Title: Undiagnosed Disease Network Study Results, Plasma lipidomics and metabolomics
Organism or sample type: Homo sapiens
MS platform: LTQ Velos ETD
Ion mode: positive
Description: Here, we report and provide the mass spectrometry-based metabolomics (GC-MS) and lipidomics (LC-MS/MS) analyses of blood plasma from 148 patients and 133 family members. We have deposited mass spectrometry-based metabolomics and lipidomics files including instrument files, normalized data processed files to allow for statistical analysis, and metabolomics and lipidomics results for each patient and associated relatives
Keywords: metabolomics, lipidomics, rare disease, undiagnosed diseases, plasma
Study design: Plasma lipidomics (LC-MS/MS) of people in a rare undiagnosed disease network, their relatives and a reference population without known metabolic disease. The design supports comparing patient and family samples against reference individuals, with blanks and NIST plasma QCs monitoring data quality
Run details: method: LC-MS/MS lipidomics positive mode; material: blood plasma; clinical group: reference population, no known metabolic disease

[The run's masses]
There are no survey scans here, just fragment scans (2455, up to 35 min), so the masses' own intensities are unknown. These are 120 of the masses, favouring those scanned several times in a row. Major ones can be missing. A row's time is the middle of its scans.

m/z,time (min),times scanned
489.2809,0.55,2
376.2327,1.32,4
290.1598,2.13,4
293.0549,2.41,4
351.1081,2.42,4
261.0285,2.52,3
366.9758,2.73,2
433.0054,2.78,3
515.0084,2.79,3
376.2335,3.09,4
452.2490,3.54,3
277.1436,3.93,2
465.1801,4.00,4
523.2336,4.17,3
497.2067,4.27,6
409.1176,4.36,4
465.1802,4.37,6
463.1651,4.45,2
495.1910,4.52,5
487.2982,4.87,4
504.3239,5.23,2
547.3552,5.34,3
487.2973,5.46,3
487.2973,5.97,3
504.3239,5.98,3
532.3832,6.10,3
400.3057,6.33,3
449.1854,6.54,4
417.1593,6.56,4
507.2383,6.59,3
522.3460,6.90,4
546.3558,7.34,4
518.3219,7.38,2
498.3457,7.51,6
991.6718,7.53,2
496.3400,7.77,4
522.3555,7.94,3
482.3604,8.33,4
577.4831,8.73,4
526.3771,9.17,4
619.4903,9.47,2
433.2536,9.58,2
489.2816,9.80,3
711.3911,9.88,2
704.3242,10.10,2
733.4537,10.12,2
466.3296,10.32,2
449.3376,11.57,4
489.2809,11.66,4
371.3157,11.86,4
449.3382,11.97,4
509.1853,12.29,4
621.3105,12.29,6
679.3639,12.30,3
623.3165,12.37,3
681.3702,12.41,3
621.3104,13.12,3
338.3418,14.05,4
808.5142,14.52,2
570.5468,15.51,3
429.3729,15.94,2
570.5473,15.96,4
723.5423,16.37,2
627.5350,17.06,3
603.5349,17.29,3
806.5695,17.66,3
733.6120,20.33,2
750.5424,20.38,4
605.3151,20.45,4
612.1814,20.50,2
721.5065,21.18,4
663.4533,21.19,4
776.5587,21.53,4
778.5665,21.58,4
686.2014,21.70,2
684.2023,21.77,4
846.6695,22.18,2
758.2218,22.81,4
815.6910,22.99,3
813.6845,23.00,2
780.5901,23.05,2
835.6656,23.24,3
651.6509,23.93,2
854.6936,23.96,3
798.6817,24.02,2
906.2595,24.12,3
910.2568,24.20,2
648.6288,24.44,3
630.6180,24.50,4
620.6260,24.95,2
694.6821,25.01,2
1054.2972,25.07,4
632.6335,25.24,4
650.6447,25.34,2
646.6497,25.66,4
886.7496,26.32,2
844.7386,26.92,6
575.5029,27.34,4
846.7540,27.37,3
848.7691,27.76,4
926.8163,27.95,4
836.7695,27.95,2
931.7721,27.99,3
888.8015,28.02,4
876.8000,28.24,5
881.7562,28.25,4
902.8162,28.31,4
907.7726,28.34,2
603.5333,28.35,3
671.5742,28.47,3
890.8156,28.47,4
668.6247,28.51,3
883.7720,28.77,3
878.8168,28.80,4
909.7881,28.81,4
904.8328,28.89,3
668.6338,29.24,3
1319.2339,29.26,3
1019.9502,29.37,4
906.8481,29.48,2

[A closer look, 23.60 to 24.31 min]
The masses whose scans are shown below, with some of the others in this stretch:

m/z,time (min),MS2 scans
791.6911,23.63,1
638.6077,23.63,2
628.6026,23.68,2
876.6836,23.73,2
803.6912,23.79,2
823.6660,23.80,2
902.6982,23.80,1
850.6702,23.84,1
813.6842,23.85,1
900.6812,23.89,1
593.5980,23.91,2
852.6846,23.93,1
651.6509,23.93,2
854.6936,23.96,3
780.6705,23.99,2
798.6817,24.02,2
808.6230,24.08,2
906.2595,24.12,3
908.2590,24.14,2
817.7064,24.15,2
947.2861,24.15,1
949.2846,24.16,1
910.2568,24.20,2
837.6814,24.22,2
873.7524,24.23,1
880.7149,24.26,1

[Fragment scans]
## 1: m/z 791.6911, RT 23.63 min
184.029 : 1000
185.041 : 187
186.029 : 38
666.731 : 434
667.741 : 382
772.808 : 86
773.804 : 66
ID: Ion formula probably C45H94N2O6P+. The selected precursor is its M+2 isotope peak.

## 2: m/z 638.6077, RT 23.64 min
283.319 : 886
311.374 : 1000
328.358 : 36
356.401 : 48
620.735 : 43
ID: Ion formula probably C40H80NO4+. Much of the strong signal is not assigned to this ion.

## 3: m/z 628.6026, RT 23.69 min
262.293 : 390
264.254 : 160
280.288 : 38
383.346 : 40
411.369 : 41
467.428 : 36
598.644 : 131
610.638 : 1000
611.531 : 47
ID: The ion is C42H78NO2+. A better scan would help confirm this. Much of the strong signal is not assigned to this ion.

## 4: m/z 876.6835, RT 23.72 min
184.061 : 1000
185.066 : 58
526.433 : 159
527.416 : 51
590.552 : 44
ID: Probably PC O-44:6, C52H94NO7P, as [M+H]+. A better scan would help confirm this.
Peak assignments:
  184.061 = C8H10NO4+
  590.552 = C38H72NO3+

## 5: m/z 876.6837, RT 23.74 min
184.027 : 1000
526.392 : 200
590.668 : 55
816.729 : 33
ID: Ion formula probably C52H95NO7P+. A better scan would help confirm this.

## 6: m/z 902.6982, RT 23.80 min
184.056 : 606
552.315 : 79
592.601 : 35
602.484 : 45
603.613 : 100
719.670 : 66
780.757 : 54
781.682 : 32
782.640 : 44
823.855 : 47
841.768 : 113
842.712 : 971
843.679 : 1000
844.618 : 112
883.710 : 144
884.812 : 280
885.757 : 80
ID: Ion formula probably C54H97NO7P+. A better scan would help confirm this.

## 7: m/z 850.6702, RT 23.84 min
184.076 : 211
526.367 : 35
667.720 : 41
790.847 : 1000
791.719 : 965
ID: Ion formula probably C50H93NO7P+. A better scan would help confirm this. Much of the strong signal is not assigned to this ion.

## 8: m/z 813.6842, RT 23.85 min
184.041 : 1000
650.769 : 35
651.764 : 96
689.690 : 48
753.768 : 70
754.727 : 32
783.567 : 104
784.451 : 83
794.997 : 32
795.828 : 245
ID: Ion formula probably C47H94N2O6P+. A better scan would help confirm this.

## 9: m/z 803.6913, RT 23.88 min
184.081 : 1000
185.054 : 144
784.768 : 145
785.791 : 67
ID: Ion formula probably C46H94N2O6P+. The selected precursor is its M+2 isotope peak.

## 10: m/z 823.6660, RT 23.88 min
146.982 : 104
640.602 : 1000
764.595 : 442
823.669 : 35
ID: Likely formula C46H93N2O6P ([M+Na]+, ion C46H93N2NaO6P+). Likely class: Sphingolipids.
Peak assignments:
  146.982 = C2H5NaO4P+
  764.595 = C43H84NNaO6P+ (C3H9N lost)
  823.669 = precursor

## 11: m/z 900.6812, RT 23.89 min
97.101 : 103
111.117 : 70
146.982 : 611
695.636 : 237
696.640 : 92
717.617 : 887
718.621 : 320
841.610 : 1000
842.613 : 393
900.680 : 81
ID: Likely formula C52H96NO7P ([M+Na]+, ion C52H96NNaO7P+). Likely class: Glycerophospholipids.
Peak assignments:
  97.101 = C7H13+
  111.117 = C8H15+
  146.982 = C2H5NaO4P+
  695.636 = C47H83O3+
  841.610 = C49H87NaO7P+ (C3H9N lost)
  900.680 = precursor

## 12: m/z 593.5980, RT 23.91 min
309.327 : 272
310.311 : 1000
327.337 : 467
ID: [M+H]+ of C38H76N2O2; probably CCCCCCCCCCCCCCCCCC(=O)NCCNC(=O)CCCCCCCCCCCCCCCCC or a near isomer. Likely class: Fatty Acyls.
Peak assignments:
  309.327 = C20H41N2+
  310.311 = C20H40NO+
  327.337 = C20H43N2O+

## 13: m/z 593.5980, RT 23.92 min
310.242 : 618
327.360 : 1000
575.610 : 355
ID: Ion formula probably C38H77N2O2+. A better scan would help confirm this.

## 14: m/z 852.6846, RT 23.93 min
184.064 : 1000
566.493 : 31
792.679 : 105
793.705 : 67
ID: Ion formula probably C50H95NO7P+. A better scan would help confirm this.
Peak assignments:
  792.679 = C49H93O5P+•

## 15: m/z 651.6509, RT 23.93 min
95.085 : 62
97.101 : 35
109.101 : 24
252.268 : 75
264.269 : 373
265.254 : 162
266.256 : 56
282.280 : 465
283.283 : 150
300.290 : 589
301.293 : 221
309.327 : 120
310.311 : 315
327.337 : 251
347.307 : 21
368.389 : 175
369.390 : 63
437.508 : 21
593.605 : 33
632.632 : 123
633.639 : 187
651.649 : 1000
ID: Likely inorganic or metal-containing ion. A better scan would help confirm this.

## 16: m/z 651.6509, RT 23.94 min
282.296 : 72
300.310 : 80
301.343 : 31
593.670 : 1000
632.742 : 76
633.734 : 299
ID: Likely inorganic or metal-containing ion. A better scan would help confirm this.

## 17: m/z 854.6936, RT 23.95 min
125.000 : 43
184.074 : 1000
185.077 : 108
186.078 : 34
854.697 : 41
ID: Probably PC O-42:4, C50H94NO7P, as [M+H]+. The selected precursor is its M+2 isotope peak.

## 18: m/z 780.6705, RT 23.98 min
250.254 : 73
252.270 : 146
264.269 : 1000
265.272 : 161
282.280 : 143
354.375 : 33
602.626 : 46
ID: Likely formula C47H91NO8 ([M+H-H2O]+, ion C47H90NO7+). Likely class: Sphingolipids.
Peak assignments:
  250.254 = C17H32N+
  252.270 = C17H34N+
  264.269 = C18H34N+
  282.280 = C18H36NO+
  602.626 = C41H80NO+ (C6H10O6 lost)

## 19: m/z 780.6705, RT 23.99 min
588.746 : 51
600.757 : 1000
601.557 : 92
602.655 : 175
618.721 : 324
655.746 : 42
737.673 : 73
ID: The ion is C47H90NO7+. A better scan would help confirm this. Much of the strong signal is not assigned to this ion.

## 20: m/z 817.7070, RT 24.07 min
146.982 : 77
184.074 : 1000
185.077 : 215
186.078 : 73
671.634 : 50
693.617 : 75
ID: Tentatively the lipid SM 42:1;O2 (C47H95N2O6P, [M+H]+). The selected precursor is its M+2 isotope peak.

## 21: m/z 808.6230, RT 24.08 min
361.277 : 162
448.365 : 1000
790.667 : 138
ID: The ion is C47H87NO7P+. A better scan would help confirm this.

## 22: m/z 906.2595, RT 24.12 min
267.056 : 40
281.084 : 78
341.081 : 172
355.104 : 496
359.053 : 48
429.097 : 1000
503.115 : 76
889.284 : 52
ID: Likely siloxane background ion. A better scan would help confirm this.

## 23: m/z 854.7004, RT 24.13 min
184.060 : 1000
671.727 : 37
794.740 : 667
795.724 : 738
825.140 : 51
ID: Ion formula probably C50H97NO7P+. A better scan would help confirm this.

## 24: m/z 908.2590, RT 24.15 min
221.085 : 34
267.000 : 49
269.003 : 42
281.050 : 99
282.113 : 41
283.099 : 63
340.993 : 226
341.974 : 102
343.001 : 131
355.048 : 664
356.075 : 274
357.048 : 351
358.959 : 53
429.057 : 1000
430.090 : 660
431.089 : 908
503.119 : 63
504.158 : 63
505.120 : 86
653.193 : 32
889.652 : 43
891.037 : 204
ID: Likely siloxane background ion. A better scan would help confirm this.

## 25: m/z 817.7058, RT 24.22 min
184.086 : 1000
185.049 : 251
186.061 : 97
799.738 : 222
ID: Ion formula probably C47H96N2O6P+. The selected precursor is its M+2 isotope peak.

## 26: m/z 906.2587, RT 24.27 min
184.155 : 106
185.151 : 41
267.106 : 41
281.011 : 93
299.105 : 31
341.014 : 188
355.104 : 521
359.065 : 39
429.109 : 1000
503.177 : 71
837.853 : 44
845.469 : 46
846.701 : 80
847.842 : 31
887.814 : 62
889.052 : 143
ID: Likely siloxane background ion. A better scan would help confirm this.

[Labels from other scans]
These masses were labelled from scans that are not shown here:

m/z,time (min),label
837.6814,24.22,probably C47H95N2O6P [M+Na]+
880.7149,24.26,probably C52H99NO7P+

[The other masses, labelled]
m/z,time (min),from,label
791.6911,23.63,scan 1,perhaps an isotope peak of C45H94N2O6P+
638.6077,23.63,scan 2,tentatively C40H80NO4+ (the spectrum may be mixed)
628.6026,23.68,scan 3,probably C42H78NO2+ (the spectrum may be mixed)
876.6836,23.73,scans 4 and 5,"likely PC O-44:6, C52H94NO7P [M+H]+"
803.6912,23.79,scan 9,perhaps an isotope peak of C46H94N2O6P+
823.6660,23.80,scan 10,probably C46H93N2O6P [M+Na]+
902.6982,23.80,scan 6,tentatively C54H97NO7P+
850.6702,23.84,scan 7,tentatively C50H93NO7P+ (the spectrum may be mixed)
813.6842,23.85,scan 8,tentatively C47H94N2O6P+
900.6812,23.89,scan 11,probably C52H96NO7P [M+Na]+
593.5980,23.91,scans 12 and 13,"likely CCCCCCCCCCCCCCCCCC(=O)NCCNC(=O)CCCCCCCCCCCCCCCCC or an isomer, C38H76N2O2 [M+H]+, usually a lab contaminant"
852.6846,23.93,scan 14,tentatively C50H95NO7P+
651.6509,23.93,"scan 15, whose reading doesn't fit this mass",not assigned
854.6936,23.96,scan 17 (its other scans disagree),perhaps an isotope peak of C50H95NO7P+
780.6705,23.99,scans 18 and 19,probably C47H91NO8 [M+H-H2O]+
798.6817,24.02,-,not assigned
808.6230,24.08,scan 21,probably C47H87NO7P+
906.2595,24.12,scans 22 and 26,probably a siloxane background ion
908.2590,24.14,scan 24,probably a siloxane background ion
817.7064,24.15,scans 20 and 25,perhaps an isotope peak of C47H96N2O6P+
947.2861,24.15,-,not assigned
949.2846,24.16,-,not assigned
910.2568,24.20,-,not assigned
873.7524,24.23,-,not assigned